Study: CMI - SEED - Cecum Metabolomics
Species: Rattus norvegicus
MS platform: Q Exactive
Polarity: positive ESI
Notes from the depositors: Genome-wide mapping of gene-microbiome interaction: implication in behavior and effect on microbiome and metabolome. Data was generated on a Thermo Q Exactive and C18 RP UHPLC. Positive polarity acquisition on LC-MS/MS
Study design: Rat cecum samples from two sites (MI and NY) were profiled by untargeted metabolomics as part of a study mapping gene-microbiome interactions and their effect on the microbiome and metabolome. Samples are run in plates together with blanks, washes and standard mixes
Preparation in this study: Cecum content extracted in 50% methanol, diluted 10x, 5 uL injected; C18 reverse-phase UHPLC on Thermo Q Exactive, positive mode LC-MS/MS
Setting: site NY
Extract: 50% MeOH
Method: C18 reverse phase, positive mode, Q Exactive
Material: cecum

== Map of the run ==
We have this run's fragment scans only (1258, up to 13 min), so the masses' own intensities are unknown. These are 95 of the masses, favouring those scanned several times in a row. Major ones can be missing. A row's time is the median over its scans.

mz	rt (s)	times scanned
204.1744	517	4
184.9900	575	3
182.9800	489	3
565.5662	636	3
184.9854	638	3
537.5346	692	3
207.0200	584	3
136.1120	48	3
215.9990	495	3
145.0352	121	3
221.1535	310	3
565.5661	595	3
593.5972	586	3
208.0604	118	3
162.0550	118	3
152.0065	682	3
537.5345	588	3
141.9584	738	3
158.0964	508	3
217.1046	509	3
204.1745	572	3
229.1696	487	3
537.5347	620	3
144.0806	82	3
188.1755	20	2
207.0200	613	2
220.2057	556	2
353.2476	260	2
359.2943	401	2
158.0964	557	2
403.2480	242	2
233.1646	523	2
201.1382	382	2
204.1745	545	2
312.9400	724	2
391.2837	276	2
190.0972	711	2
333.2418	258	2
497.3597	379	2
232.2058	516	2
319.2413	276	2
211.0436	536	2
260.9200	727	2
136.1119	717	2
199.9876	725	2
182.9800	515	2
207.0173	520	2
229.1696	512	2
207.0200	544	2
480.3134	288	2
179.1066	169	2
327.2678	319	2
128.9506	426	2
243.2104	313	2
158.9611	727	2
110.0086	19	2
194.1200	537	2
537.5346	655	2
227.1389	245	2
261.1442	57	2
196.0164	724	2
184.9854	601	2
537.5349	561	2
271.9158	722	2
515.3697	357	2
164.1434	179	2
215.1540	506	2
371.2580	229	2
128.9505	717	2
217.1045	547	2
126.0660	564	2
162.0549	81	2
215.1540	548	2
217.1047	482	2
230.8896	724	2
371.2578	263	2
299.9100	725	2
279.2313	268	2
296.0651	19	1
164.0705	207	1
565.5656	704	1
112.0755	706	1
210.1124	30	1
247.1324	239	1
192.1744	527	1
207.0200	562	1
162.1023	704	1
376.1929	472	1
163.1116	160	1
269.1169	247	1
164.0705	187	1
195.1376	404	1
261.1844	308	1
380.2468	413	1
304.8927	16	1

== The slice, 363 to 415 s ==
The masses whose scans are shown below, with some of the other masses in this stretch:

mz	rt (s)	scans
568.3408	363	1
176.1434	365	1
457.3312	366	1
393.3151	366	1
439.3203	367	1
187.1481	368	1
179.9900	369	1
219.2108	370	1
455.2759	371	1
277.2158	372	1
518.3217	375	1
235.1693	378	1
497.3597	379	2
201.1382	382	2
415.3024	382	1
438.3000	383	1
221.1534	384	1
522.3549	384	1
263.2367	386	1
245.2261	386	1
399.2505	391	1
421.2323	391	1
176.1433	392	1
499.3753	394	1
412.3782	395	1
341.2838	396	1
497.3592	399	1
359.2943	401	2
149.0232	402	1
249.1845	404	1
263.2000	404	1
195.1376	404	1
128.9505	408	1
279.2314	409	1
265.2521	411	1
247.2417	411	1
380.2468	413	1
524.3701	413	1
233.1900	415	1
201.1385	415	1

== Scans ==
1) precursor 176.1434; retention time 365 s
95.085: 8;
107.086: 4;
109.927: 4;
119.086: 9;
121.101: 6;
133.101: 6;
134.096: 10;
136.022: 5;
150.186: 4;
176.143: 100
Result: The ion is C12H18N+. Confidence 0.99.
Peaks:
  176.143 C12H18N+ (precursor)
  134.096 C9H12N+ loss of C3H6
  133.101 C10H13+ loss of C2H5N
  121.101 C9H13+ loss of C3H5N
  119.086 C9H11+ loss of C3H7N
  107.086 C8H11+ loss of C4H7N
  95.085 C7H11+ loss of C5H7N

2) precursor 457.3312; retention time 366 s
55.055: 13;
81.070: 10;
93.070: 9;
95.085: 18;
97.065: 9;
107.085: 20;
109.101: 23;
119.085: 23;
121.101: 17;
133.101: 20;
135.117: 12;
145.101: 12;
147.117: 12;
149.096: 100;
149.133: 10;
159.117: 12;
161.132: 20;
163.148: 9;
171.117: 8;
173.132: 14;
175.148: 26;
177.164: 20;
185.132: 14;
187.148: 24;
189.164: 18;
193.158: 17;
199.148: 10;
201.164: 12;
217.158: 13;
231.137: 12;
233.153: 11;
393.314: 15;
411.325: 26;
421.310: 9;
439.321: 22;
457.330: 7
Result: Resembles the [M+H]+ spectrum of Betulonic acid (C=C(C)C1CCC2(C(=O)O)CCC3(C)C(CCC4C5(C)CCC(=O)C(C)(C)C5CCC43C)C12, m/z 455.3520); the precursor differs by +O -CH2. Likely C29H44O4, observed as [M+H]+. The scaffold is a hypothesis.
Peaks:
  457.330 C29H45O4+ (precursor)
  439.321 C29H43O3+ loss of H2O
  411.325 C28H43O2+ loss of CH2O2
  393.314 C28H41O+ loss of CH2O2 + H2O
  233.153 C15H21O2+
  217.158 C15H21O+
  201.164 C15H21+
  193.158 C13H21O+
  189.164 C14H21+
  187.148 C14H19+
  185.132 C14H17+
  177.164 C13H21+
  175.148 C13H19+
  173.132 C13H17+
  171.117 C13H15+
  163.148 C12H19+
  161.132 C12H17+
  159.117 C12H15+
  149.133 C11H17+
  149.096 C10H13O+
  147.117 C11H15+
  145.101 C11H13+
  135.117 C10H15+
  133.101 C10H13+
  121.101 C9H13+
  119.085 C9H11+
  109.101 C8H13+
  107.085 C8H11+
  97.065 C6H9O+
  95.085 C7H11+
  93.070 C7H9+
  81.070 C6H9+

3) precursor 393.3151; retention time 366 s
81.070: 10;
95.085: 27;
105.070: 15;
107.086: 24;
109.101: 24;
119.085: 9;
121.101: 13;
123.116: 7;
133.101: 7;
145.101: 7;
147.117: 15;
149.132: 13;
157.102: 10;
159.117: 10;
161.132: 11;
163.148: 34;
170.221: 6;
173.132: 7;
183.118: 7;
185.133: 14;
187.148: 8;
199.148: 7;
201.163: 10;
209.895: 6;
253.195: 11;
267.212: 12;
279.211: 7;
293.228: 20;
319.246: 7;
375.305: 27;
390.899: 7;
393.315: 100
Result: The ion is C28H41O+. Confidence 0.90.
Peaks:
  393.315 C28H41O+ (precursor)
  375.305 C28H39+ loss of H2O
  279.211 C21H27+
  253.195 C19H25+
  201.163 C15H21+
  199.148 C15H19+
  187.148 C14H19+
  185.133 C14H17+
  183.118 C14H15+
  173.132 C13H17+
  163.148 C12H19+
  161.132 C12H17+
  159.117 C12H15+
  157.102 C12H13+
  149.132 C11H17+
  147.117 C11H15+
  145.101 C11H13+
  133.101 C10H13+
  123.116 C9H15+
  121.101 C9H13+
  119.085 C9H11+
  109.101 C8H13+
  107.086 C8H11+
  105.070 C8H9+
  95.085 C7H11+
  81.070 C6H9+

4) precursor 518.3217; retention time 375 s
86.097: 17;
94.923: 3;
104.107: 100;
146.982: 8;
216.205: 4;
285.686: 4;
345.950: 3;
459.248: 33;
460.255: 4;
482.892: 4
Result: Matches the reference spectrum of LPC 16:0: C24H50NO7P, ion [M+Na]+. Class: lysophosphatidylcholine.
Peaks:
  459.248 C21H41NaO7P+ loss of C3H9N
  146.982 C2H5NaO4P+
  104.107 C5H14NO+
  86.097 C5H12N+

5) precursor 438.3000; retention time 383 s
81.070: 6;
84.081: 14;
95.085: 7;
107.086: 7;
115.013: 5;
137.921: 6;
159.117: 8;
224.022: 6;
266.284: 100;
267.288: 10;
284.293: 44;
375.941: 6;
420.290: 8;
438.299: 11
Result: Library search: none. Formula: undetermined. Fragments with one fitting formula: 159.117 C12H15+, 107.086 C8H11+, 95.085 C7H11+, 84.081 C5H10N+, 81.070 C6H9+.

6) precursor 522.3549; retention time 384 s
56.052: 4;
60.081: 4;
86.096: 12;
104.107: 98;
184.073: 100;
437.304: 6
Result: Fragments are those of a lysophosphatidylcholine. Mass fits LPC 18:1, C26H52NO7P, as [M+H]+. Double-bond position and branching are not determined.
Peaks:
  184.073 C5H15NO4P+
  104.107 C5H14NO+
  86.096 C5H12N+
  60.081 C3H10N+

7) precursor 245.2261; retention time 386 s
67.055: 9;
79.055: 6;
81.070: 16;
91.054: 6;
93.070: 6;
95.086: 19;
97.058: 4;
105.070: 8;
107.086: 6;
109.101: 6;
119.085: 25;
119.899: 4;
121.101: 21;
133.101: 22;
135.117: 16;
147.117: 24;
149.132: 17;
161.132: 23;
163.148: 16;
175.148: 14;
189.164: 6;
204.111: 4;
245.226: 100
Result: The ion is C18H29+. Confidence 1.00.
Peaks:
  245.226 C18H29+ (precursor)
  189.164 C14H21+ loss of C4H8
  175.148 C13H19+ loss of C5H10
  163.148 C12H19+ loss of C6H10
  161.132 C12H17+ loss of C6H12
  149.132 C11H17+ loss of C7H12
  147.117 C11H15+ loss of C7H14
  135.117 C10H15+
  133.101 C10H13+
  121.101 C9H13+
  119.085 C9H11+
  109.101 C8H13+
  107.086 C8H11+
  105.070 C8H9+
  95.086 C7H11+
  93.070 C7H9+
  91.054 C7H7+
  81.070 C6H9+
  79.055 C6H7+
  67.055 C5H7+

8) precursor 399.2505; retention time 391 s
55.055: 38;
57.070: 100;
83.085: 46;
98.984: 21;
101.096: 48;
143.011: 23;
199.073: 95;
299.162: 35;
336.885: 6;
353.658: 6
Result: C18H39O7P, seen as [M+H]+; assigned to Tri(butoxyethyl)phosphate, CCCCOCCOP(=O)(OCCOCCCC)OCCOCCCC. Confidence 0.97. Likely class: Organic phosphoric acids and derivatives.
Candidates for C18H39O7P [M+H]+, with the chance of each:
  97% Tri(butoxyethyl)phosphate, CCCCOCCOP(=O)(OCCOCCCC)OCCOCCCC
  3% none of these
Peaks:
  299.162 C12H28O6P+ (piece *OP(=O)(OCCOCCCC)OCCOCCCC)
  199.073 C6H16O5P+
  143.011 C2H8O5P+
  101.096 C6H13O+ (piece *CCOCCCC)
  98.984 H4O4P+
  83.085 C6H11+
  57.070 C4H9+ (piece *CCCC)
  55.055 C4H7+

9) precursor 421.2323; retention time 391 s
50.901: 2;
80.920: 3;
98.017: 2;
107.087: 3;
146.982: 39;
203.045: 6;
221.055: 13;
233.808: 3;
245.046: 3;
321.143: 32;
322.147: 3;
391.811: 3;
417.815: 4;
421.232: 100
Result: Comes out with scan 8, and the two masses fit one molecule, C18H39O7P, as [M+H]+ there and [M+Na]+ here. That would make the ion C18H39NaO7P+.
Candidates for C18H39O7P [M+Na]+, with the chance of each:
  17% Tri(butoxyethyl)phosphate, CCCCOCCOP(=O)(OCCOCCCC)OCCOCCCC
  83% none of these
Peaks:
  421.232 C18H39NaO7P+ (precursor)
  321.143 C12H27NaO6P+
  221.055 C6H15NaO5P+
  203.045 C6H13NaO4P+
  146.982 C2H5NaO4P+

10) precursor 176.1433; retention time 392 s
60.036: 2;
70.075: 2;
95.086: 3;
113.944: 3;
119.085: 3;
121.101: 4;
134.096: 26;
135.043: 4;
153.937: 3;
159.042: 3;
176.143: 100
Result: The ion is C12H18N+. Confidence 0.99.
Peaks:
  176.143 C12H18N+ (precursor)
  134.096 C9H12N+ loss of C3H6
  121.101 C9H13+ loss of C3H5N
  119.085 C9H11+ loss of C3H7N
  95.086 C7H11+ loss of C5H7N

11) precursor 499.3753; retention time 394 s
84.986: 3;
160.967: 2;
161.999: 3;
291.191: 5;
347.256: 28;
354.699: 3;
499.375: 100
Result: Ion C30H52NaO4+, likely [M+Na]+ of C30H52O4; structure open. Confidence 0.70.
Candidates for C30H52O4 [M+Na]+, with the chance of each:
  32% Protopanaxatriol, CC(C)=CCCC(C)(O)C1CCC2(C)C1C(O)CC1C3(C)CCC(O)C(C)(C)C3C(O)CC12C
  7% Panaxatriol, CC1(C)CCCC(C)(C2CCC3(C)C2C(O)CC2C4(C)CCC(O)C(C)(C)C4C(O)CC23C)O1
  61% none of these
Peaks:
  499.375 C30H52NaO4+ (precursor)
  347.256 C20H36NaO3+

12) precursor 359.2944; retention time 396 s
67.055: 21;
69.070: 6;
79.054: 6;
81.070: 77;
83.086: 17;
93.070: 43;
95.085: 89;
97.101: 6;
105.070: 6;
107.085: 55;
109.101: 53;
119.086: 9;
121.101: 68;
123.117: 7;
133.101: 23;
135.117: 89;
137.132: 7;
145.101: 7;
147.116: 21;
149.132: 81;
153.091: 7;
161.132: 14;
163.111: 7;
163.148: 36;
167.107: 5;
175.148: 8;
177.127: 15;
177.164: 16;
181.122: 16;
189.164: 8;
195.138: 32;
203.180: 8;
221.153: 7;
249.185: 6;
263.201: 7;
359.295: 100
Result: [M+H-H2O]+ of Lithocholic acid (C24H40O3); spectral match. CC(CCC(=O)O)C1CCC2C3CCC4CC(O)CCC4(C)C3CCC12C. Compound class: Lipids and lipid-like molecules / Steroids and steroid derivatives.
Peaks:
  359.295 C24H39O2+ (precursor)
  263.201 C17H27O2+ loss of C7H12
  249.185 C16H25O2+
  221.153 C14H21O2+
  203.180 C15H23+
  195.138 C12H19O2+
  189.164 C14H21+
  181.122 C11H17O2+
  177.164 C13H21+
  177.127 C12H17O+
  175.148 C13H19+
  167.107 C10H15O2+
  163.148 C12H19+
  163.111 C11H15O+
  161.132 C12H17+
  153.091 C9H13O2+
  149.132 C11H17+
  147.116 C11H15+
  145.101 C11H13+
  137.132 C10H17+
  135.117 C10H15+
  133.101 C10H13+
  123.117 C9H15+
  121.101 C9H13+
  119.086 C9H11+
  109.101 C8H13+
  107.085 C8H11+
  105.070 C8H9+
  97.101 C7H13+
  95.085 C7H11+
  93.070 C7H9+
  83.086 C6H11+
  81.070 C6H9+
  79.054 C6H7+
  69.070 C5H9+
  67.055 C5H7+

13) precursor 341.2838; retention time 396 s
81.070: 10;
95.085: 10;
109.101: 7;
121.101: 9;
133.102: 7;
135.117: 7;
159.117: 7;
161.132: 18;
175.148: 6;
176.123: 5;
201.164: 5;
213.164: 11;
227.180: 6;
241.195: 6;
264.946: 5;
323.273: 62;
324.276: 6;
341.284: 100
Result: The ion is C24H37O+. Confidence 1.00. Likely class: Steroids and steroid derivatives.
Peaks:
  341.284 C24H37O+ (precursor)
  323.273 C24H35+ loss of H2O
  241.195 C18H25+
  227.180 C17H23+
  213.164 C16H21+
  201.164 C15H21+
  175.148 C13H19+
  161.132 C12H17+
  159.117 C12H15+
  135.117 C10H15+
  133.102 C10H13+
  121.101 C9H13+
  109.101 C8H13+
  95.085 C7H11+
  81.070 C6H9+

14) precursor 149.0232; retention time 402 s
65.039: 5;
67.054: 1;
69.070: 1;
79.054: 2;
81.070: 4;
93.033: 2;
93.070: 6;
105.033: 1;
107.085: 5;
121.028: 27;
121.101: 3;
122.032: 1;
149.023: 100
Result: The ion is C8H5O3+. Confidence 1.00.
Peaks:
  149.023 C8H5O3+ (precursor)
  121.028 C7H5O2+ loss of CO
  93.033 C6H5O+ loss of C2O2
  65.039 C5H5+ loss of C3O3

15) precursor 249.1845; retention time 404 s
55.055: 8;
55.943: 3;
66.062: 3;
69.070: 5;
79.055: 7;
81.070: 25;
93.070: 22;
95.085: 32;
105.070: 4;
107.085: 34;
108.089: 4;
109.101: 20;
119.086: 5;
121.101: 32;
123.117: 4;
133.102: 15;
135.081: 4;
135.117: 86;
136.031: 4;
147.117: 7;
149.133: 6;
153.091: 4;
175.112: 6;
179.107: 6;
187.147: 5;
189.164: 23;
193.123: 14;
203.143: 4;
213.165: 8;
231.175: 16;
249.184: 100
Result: The ion is C16H25O2+. Confidence 1.00.
Peaks:
  249.184 C16H25O2+ (precursor)
  231.175 C16H23O+ loss of H2O
  203.143 C14H19O+ loss of C2H6O
  193.123 C12H17O2+ loss of C4H8
  189.164 C14H21+ loss of C2H4O2
  179.107 C11H15O2+ loss of C5H10
  175.112 C12H15O+ loss of C4H10O
  153.091 C9H13O2+ loss of C7H12
  149.133 C11H17+
  147.117 C11H15+
  135.117 C10H15+
  135.081 C9H11O+
  133.102 C10H13+
  123.117 C9H15+
  121.101 C9H13+
  119.086 C9H11+
  109.101 C8H13+
  107.085 C8H11+
  105.070 C8H9+
  95.085 C7H11+
  93.070 C7H9+
  81.070 C6H9+
  79.055 C6H7+
  69.070 C5H9+
  55.055 C4H7+

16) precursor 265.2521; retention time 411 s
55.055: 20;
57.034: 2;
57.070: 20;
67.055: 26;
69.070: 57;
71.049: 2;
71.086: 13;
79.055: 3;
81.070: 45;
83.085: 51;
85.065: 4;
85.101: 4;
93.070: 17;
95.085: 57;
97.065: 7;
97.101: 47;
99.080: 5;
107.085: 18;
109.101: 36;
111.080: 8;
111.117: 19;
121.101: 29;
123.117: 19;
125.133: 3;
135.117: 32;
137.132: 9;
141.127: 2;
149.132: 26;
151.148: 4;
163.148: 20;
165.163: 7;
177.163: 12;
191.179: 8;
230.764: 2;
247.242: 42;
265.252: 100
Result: FA 18:1, C18H34O2, [M+H-H2O]+ (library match). Belongs to fatty acid.
Peaks:
  265.252 C18H33O+ (precursor)
  247.242 C18H31+ loss of H2O
  191.179 C14H23+ loss of C4H10O
  177.163 C13H21+ loss of C5H12O
  165.163 C12H21+
  163.148 C12H19+
  151.148 C11H19+
  149.132 C11H17+
  137.132 C10H17+
  135.117 C10H15+
  125.133 C9H17+
  123.117 C9H15+
  121.101 C9H13+
  111.117 C8H15+
  111.080 C7H11O+
  109.101 C8H13+
  107.085 C8H11+
  99.080 C6H11O+
  97.101 C7H13+
  97.065 C6H9O+
  95.085 C7H11+
  93.070 C7H9+
  85.101 C6H13+
  85.065 C5H9O+
  83.085 C6H11+
  81.070 C6H9+
  79.055 C6H7+
  71.086 C5H11+
  71.049 C4H7O+
  69.070 C5H9+
  67.055 C5H7+
  57.070 C4H9+
  57.034 C3H5O+
  55.055 C4H7+

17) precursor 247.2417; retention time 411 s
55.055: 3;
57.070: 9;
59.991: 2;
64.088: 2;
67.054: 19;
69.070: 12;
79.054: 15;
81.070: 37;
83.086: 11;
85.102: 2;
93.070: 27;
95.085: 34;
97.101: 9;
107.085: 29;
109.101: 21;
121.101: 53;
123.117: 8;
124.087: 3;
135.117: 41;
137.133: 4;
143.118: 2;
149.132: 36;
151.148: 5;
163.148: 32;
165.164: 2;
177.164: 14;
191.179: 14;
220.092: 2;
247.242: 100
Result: Appears at about the same time as scan 16, and together they fit one molecule, C18H34O2, as [M+H-H2O]+ there and [M+H-2H2O]+ here. The ion is then C18H31+.
Peaks:
  247.242 C18H31+ (precursor)
  191.179 C14H23+ loss of C4H8
  177.164 C13H21+ loss of C5H10
  165.164 C12H21+ loss of C6H10
  163.148 C12H19+ loss of C6H12
  151.148 C11H19+ loss of C7H12
  149.132 C11H17+ loss of C7H14
  137.133 C10H17+
  135.117 C10H15+
  123.117 C9H15+
  121.101 C9H13+
  109.101 C8H13+
  107.085 C8H11+
  97.101 C7H13+
  95.085 C7H11+
  93.070 C7H9+
  85.102 C6H13+
  83.086 C6H11+
  81.070 C6H9+
  79.054 C6H7+
  69.070 C5H9+
  67.054 C5H7+
  57.070 C4H9+
  55.055 C4H7+

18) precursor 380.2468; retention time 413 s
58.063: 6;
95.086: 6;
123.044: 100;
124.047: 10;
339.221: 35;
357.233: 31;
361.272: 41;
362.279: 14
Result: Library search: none. Formula: undetermined. Fragments with one fitting formula: 123.044 C7H7O2+, 95.086 C7H11+.

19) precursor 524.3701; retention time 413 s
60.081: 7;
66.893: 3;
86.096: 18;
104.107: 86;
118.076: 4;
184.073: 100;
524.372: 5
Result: LPC 18:0, C26H54NO7P, [M+H]+; lysophosphatidylcholine by its class-specific fragments.
Peaks:
  524.372 C26H55NO7P+ (precursor)
  184.073 C5H15NO4P+
  104.107 C5H14NO+
  86.096 C5H12N+
  60.081 C3H10N+

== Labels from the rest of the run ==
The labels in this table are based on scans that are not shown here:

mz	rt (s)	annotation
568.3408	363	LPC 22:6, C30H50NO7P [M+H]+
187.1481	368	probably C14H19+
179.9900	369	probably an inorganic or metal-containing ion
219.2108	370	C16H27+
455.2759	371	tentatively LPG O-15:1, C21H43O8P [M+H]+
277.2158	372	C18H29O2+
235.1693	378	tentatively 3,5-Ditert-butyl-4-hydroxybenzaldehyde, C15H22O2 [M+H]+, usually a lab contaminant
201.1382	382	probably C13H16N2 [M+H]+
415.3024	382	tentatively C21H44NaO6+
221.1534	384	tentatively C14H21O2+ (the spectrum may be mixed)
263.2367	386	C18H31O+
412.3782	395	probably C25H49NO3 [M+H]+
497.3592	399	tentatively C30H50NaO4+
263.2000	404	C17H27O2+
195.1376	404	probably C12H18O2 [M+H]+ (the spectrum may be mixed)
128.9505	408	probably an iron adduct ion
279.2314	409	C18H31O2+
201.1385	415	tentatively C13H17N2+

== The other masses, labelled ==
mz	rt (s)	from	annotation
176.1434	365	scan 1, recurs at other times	C12H18N+ (perhaps background, or a peak's tail)
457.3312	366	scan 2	probably C29H44O4 [M+H]+
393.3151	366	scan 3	C28H41O+
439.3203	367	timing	probably [M+H-H2O]+ of the molecule that gives 457.3312 (C29H44O4)
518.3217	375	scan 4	putatively LPC 16:0, C24H50NO7P [M+Na]+
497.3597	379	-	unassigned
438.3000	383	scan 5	unassigned
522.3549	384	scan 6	LPC 18:1, C26H52NO7P [M+H]+
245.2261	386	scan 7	C18H29+
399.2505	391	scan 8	Tri(butoxyethyl)phosphate, C18H39O7P [M+H]+, usually a lab contaminant
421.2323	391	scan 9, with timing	probably [M+Na]+ of the molecule that gives 399.2505 (Tri(butoxyethyl)phosphate), usually a lab contaminant
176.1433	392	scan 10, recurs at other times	C12H18N+ (perhaps background, or a peak's tail)
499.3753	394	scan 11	probably C30H52O4 [M+Na]+
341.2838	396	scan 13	C24H37O+
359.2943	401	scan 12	putatively Lithocholic acid, C24H40O3 [M+H-H2O]+
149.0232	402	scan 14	C8H5O3+
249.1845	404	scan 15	C16H25O2+
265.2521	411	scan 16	putatively FA 18:1, C18H34O2 [M+H-H2O]+
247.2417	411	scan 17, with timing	probably [M+H-2H2O]+ of the molecule that gives 265.2521 (putatively FA 18:1)
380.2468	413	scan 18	unassigned
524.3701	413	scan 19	LPC 18:0, C26H54NO7P [M+H]+
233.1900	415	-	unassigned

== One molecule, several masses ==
- At 366 s, 2 masses probably come from one molecule, C29H44O4: 457.3312 [M+H]+ and 439.3203 [M+H-H2O]+.
- At 391 s, 2 masses probably come from one molecule, Tri(butoxyethyl)phosphate (C18H39O7P), usually a lab contaminant: 399.2505 [M+H]+ and 421.2323 [M+Na]+.
- At 411 s, 2 masses probably come from one molecule, putatively FA 18:1 (C18H34O2): 265.2521 [M+H-H2O]+ and 247.2417 [M+H-2H2O]+.